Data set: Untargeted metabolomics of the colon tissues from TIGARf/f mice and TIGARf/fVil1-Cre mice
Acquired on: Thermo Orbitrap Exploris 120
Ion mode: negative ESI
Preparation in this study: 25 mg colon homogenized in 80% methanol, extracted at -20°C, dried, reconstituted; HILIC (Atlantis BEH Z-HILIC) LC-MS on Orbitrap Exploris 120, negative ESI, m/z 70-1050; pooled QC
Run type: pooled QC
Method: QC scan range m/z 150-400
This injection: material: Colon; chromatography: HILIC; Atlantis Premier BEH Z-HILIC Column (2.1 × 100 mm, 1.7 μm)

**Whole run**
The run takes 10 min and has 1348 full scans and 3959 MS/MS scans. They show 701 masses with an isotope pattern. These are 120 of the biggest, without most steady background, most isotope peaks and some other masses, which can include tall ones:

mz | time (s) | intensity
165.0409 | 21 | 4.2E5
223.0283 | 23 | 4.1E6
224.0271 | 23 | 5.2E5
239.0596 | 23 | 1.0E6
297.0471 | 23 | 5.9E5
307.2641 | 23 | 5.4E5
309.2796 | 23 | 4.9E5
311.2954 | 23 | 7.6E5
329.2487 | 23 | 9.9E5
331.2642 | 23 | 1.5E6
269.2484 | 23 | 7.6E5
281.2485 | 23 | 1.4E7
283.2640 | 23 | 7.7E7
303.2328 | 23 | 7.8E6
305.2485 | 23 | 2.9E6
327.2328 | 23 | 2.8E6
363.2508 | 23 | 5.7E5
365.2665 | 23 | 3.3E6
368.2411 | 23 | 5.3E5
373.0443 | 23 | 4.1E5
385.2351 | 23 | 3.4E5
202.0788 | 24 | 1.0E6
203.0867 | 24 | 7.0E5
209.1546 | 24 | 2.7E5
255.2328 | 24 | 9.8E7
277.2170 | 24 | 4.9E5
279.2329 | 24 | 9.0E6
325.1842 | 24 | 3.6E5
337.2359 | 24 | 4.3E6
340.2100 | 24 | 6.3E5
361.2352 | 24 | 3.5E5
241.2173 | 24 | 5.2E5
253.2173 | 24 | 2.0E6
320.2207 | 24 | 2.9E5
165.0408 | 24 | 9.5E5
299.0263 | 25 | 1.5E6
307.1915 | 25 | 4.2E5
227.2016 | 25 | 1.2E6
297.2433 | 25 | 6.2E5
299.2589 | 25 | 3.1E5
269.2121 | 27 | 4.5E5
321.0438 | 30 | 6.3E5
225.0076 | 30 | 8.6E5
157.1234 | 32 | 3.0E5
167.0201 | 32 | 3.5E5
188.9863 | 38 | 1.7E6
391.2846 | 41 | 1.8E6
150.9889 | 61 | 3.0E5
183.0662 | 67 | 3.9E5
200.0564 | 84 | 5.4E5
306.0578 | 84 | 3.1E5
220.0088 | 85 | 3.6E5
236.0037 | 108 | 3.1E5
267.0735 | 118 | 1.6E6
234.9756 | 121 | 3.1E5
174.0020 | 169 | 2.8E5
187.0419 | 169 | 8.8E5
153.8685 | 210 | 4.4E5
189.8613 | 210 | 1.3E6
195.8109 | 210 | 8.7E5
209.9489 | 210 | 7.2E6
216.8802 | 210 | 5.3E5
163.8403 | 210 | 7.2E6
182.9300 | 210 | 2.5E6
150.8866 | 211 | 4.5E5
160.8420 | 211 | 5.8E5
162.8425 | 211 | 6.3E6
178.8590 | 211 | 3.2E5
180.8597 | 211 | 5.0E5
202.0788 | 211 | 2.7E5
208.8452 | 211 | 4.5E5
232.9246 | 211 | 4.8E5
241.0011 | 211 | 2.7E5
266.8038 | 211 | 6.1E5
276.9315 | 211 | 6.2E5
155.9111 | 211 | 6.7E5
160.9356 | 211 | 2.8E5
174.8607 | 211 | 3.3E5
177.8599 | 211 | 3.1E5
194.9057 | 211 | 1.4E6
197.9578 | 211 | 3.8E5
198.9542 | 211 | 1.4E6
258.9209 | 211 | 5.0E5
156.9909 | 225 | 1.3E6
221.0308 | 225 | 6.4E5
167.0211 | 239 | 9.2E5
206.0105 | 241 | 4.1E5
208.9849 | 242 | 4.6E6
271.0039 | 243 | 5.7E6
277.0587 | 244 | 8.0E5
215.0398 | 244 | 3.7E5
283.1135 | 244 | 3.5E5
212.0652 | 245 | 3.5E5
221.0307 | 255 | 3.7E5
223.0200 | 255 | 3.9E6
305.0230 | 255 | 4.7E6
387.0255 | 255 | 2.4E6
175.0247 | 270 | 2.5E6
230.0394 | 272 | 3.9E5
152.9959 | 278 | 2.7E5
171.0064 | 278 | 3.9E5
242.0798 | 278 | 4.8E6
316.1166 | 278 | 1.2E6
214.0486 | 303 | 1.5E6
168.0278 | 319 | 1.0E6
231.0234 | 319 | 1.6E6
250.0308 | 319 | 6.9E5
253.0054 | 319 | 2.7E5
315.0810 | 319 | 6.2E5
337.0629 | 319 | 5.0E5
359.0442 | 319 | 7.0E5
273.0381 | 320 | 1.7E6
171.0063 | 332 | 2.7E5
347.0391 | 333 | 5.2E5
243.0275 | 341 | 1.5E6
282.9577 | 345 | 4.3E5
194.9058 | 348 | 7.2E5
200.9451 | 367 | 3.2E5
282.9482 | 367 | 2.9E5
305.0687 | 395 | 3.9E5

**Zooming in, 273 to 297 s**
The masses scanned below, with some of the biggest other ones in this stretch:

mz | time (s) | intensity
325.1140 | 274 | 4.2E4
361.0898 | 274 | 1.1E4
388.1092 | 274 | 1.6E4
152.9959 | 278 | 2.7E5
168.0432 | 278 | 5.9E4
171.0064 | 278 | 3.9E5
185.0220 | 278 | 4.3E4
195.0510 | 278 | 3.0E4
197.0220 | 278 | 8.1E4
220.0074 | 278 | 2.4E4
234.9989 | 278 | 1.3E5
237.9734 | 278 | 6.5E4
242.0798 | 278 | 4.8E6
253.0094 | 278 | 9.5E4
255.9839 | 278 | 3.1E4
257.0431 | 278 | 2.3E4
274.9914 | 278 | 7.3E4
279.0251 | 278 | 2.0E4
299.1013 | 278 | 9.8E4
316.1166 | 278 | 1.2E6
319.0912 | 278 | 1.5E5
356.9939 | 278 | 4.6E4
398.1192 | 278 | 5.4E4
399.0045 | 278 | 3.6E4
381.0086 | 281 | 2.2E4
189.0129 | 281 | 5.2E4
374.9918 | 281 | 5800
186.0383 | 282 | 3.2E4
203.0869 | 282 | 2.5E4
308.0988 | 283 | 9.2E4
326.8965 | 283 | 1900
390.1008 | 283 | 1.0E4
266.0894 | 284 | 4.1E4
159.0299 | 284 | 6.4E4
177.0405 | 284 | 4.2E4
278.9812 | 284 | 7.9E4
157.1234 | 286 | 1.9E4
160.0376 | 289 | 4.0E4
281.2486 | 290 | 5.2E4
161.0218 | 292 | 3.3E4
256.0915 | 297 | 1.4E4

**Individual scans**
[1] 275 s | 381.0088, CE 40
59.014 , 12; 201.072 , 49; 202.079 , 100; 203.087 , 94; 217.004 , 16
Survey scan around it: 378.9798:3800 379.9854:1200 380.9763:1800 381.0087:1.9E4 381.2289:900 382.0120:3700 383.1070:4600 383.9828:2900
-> Formula candidates: C21H12BrF2- 0.19. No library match.

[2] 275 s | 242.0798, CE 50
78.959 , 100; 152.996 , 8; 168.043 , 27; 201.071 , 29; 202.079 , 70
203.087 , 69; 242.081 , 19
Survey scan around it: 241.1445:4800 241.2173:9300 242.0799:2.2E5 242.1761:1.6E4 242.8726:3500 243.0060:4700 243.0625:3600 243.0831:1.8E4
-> Ion formula probably C7H17NO6P-. A better scan would help confirm this. Much of the strong signal is not assigned to this ion.

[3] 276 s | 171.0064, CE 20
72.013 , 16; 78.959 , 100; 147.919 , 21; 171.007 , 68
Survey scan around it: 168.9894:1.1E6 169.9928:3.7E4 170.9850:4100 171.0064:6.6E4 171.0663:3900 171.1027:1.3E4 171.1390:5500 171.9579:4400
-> Ion C3H8O6P-, likely [M-H]- of C3H9O6P; structure open. Estimated probability 0.96.
Assigned peaks: m/z 171.007 C3H8O6P- precursor; m/z 78.959 O3P- loss of C3H8O3
Chance of each structure for C3H9O6P [M-H]-: Glycerol 3-phosphate, O=P(O)(O)OCC(O)CO 0.34; Glycerol 2-phosphate, O=P(O)(O)OC(CO)CO 0.04; other 0.62

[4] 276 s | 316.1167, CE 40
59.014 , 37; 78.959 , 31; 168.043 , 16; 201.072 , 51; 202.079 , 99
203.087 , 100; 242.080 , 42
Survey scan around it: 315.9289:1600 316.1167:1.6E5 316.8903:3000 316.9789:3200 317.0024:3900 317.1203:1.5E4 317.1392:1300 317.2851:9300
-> Composition C10H23NO8P-; not identified further. A better scan would help confirm this. Much of the strong signal is not assigned to this ion.

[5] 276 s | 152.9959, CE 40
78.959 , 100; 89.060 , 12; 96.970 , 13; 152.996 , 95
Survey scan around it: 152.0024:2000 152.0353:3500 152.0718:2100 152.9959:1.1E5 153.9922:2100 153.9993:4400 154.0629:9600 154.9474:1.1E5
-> Composition C3H6O5P-; not identified further. Estimated probability 0.99.
Assigned peaks: m/z 152.996 C3H6O5P- precursor; m/z 96.970 H2O4P- loss of C3H4O; m/z 78.959 O3P- loss of C3H6O2

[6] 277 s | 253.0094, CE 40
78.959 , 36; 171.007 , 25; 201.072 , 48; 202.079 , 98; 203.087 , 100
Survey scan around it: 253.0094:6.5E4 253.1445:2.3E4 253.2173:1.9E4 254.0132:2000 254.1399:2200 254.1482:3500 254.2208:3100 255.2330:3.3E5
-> Appears at about the same time as scan 3, and the two masses fit one molecule, C3H9O6P, as [M-H]- there and [M-H+CH3COONa]- here. That would make the ion C5H11NaO8P-.

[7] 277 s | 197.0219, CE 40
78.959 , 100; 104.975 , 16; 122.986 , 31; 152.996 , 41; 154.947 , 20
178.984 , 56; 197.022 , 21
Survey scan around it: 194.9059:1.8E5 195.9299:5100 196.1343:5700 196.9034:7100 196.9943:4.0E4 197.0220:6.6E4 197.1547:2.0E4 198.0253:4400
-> Composition C5H10O6P-; not identified further. Estimated probability 1.00.
Assigned peaks: m/z 197.022 C5H10O6P- precursor; m/z 152.996 C3H6O5P- loss of C2H4O; m/z 122.986 C2H4O4P- loss of C3H6O2; m/z 104.975 C2H2O3P- loss of C3H8O3; m/z 78.959 O3P- loss of C5H10O3

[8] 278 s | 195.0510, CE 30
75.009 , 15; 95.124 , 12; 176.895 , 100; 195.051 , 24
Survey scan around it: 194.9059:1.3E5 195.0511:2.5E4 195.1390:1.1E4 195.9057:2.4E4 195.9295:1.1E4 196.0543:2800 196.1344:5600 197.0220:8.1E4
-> Ion formula probably C6H11O7-. The spectrum may be mixed.

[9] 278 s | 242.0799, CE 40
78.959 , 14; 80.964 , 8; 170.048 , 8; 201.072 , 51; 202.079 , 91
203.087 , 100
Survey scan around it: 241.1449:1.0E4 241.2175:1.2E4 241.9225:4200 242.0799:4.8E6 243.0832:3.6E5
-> Ion formula probably C7H17NO6P-. A better scan would help confirm this. Much of the strong signal is not assigned to this ion.

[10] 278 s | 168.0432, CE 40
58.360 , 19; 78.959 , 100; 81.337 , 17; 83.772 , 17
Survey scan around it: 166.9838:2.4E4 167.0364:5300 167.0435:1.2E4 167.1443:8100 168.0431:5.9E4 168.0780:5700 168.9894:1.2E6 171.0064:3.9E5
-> Comes out with scan 2, which has this ion among its fragments, so it may be a piece broken off in the ion source. Going by this scan only: Ion formula probably C4H11NO4P-. May be an in-source fragment. Estimated probability 0.76.
Assigned peaks: m/z 78.959 O3P- loss of C4H11NO

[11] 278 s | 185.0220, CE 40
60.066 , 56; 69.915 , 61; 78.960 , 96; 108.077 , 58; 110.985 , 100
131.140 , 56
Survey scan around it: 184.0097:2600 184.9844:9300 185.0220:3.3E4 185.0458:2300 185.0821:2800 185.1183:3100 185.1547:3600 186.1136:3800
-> Ion formula probably C4H10O6P-.

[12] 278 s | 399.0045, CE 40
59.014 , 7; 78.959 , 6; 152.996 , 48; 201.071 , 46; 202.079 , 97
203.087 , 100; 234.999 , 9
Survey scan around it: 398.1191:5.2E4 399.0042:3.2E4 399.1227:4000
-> Formula candidates: C17H13Cl2O7- 0.40. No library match.

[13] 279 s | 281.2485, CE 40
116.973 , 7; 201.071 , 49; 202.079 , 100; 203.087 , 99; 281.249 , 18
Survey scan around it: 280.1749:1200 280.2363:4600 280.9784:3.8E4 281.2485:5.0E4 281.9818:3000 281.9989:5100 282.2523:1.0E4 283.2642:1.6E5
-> Composition C18H33O2-; not identified further. Much of the strong signal is not assigned to this ion.

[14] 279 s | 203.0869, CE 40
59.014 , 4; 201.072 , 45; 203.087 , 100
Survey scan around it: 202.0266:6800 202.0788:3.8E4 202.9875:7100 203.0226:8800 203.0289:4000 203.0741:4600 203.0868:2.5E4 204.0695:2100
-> Ion formula probably C16H11-. The spectrum may be mixed.

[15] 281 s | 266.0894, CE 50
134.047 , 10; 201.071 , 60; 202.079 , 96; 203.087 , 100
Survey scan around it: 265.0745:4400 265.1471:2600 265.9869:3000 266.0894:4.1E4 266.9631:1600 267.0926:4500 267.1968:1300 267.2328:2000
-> Ion formula probably C10H12N5O4-. Much of the strong signal is not assigned to this ion.

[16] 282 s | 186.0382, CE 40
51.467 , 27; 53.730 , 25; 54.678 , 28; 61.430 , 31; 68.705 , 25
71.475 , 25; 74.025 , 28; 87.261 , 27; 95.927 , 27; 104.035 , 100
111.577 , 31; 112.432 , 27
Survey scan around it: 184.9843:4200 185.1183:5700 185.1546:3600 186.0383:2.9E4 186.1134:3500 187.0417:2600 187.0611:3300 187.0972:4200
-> Composition C5H9NNaO5-; not identified further. Another ion of the same compound would help confirm this. Much of the strong signal is not assigned to this ion.

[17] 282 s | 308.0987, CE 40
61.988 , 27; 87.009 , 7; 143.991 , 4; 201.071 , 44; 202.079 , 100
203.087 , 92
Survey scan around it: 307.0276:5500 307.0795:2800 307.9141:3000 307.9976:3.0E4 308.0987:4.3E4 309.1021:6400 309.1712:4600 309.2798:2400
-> Ion formula probably C11H18NO9-. Much of the strong signal is not assigned to this ion.

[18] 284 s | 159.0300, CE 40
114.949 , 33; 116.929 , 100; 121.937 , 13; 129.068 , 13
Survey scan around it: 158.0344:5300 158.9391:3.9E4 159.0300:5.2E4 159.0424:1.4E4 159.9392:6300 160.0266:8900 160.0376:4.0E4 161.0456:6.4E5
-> Ion formula probably C6H7O5-. Another ion of the same compound would help confirm this. Much of the strong signal is not assigned to this ion. The spectrum may be mixed.

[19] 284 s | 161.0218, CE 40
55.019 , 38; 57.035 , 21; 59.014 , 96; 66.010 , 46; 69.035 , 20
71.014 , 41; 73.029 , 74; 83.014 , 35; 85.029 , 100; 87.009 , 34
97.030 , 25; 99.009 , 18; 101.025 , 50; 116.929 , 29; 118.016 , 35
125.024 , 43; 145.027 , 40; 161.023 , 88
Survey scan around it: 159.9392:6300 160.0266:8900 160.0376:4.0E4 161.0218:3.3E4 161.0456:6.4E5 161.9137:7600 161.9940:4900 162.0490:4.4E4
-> Losses from the precursor: HNCO to 118.016. No confident formula. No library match. The spectrum may be mixed.

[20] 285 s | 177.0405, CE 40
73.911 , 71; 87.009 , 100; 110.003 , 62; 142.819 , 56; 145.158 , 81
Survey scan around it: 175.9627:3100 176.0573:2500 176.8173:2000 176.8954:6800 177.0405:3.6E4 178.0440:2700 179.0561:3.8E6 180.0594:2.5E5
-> Ion C6H9O6-, likely [M-H]- of C6H10O6; structure open. Much of the strong signal is not assigned to this ion.

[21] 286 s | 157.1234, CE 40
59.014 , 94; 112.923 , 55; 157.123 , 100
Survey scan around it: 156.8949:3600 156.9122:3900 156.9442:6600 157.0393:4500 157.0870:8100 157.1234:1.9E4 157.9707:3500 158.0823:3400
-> Ion C9H17O2-, likely [M-H]- of C9H18O2; structure open. Estimated probability 0.98.
Assigned peaks: m/z 157.123 C9H17O2- precursor; m/z 59.014 C2H3O2- loss of C7H14
Chance of each structure for C9H18O2 [M-H]-: 3-ethyl-3,4-dimethylpentanoic acid, CCC(C)(CC(=O)O)C(C)C 0.04; 3,5,5-trimethyl-hexanoic acid, CC(CC(=O)O)CC(C)(C)C 0.04; Heptyl acetate, CCCCCCCOC(C)=O 0.04; other 0.88

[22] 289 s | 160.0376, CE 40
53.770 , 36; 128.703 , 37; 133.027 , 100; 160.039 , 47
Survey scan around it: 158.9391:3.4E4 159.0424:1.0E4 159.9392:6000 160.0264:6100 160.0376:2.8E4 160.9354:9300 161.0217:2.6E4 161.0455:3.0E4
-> Ion C5H2N7-, likely [M-H]- of C5H3N7; structure open. A better scan would help confirm this. Estimated probability 0.92.
Chance of each structure for C5H3N7 [M-H]-: N#CNc1nc(N)nc(C#N)n1 (in silico) 0.11; [4-(cyanoamino)-1,3,5-triazin-2-yl]cyanamide, N#CNc1ncnc(NC#N)n1 0.06; N#Cc1nnc2ncnn2c1N 0.04; N#Cc1nc(-n2cnnc2)n[nH]1 (in silico) 0.03; other 0.76

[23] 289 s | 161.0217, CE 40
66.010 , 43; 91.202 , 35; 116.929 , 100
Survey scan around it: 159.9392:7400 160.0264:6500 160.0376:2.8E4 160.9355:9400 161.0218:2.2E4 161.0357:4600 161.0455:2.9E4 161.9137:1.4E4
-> Ion formula probably C5HN6O-. A better scan would help confirm this. Much of the strong signal is not assigned to this ion. The spectrum may be mixed.

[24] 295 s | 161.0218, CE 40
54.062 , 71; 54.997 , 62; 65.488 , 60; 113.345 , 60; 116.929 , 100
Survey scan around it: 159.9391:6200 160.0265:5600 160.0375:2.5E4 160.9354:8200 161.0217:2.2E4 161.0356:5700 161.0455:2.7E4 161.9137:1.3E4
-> Ion formula probably C5HN6O-. A better scan would help confirm this. Much of the strong signal is not assigned to this ion. The spectrum may be mixed.

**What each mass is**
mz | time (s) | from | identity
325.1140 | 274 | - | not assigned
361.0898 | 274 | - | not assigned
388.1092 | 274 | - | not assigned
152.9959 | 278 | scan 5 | C3H6O5P-
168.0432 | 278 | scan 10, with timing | C4H11NO4P-, probably an in-source fragment of the molecule that gives 242.0798 (tentatively C7H17NO6P-)
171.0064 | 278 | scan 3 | probably C3H9O6P [M-H]-
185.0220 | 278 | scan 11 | tentatively C4H10O6P-
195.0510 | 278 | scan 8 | tentatively C6H11O7- (the spectrum may be mixed)
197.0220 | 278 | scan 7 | C5H10O6P-, which with 257.0431 and 279.0251 fits [M-H]- of C5H11O6P
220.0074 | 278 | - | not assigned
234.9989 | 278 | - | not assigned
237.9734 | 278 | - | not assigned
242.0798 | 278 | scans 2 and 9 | tentatively C7H17NO6P- (the spectrum may be mixed)
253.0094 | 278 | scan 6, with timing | probably [M-H+CH3COONa]- of the molecule that gives 171.0064 (C3H9O6P)
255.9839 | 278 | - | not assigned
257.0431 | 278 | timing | probably [M+CH3COO]- of the molecule that gives 197.0220 (C5H11O6P)
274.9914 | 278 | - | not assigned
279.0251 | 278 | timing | probably [M-H+CH3COONa]- of the molecule that gives 197.0220 (C5H11O6P)
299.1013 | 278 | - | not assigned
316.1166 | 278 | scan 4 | probably C10H23NO8P- (the spectrum may be mixed)
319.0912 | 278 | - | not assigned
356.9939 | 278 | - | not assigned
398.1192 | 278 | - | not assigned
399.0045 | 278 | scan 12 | not assigned
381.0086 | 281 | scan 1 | not assigned
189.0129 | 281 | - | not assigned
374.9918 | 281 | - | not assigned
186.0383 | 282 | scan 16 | probably C5H9NNaO5- (the spectrum may be mixed)
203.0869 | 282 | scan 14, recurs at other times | tentatively C16H11- (the spectrum may be mixed) (perhaps background, or a peak's tail)
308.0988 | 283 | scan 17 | tentatively C11H18NO9- (the spectrum may be mixed)
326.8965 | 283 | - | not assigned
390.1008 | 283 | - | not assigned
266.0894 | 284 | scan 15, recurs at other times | tentatively C10H12N5O4- (the spectrum may be mixed) (perhaps background, or a peak's tail)
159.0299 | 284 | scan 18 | tentatively C6H7O5- (the spectrum may be mixed)
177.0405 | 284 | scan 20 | probably C6H10O6 [M-H]- (the spectrum may be mixed)
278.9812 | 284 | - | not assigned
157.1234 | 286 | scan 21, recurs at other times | probably C9H18O2 [M-H]- (perhaps background, or a peak's tail)
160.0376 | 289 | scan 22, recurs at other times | probably C5H3N7 [M-H]- (perhaps background, or a peak's tail)
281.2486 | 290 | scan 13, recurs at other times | probably C18H33O2- (the spectrum may be mixed) (perhaps background, or a peak's tail)
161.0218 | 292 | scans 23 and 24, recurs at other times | tentatively C5HN6O- (the spectrum may be mixed) (perhaps background, or a peak's tail)
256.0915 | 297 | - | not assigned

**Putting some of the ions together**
- At 278 s, 2 masses probably come from one molecule, C3H9O6P: 171.0064 [M-H]- and 253.0094 [M-H+CH3COONa]-.
- At 278 s, 3 masses probably come from one molecule, C5H11O6P: 197.0220 [M-H]-, 257.0431 [M+CH3COO]- and 279.0251 [M-H+CH3COONa]-.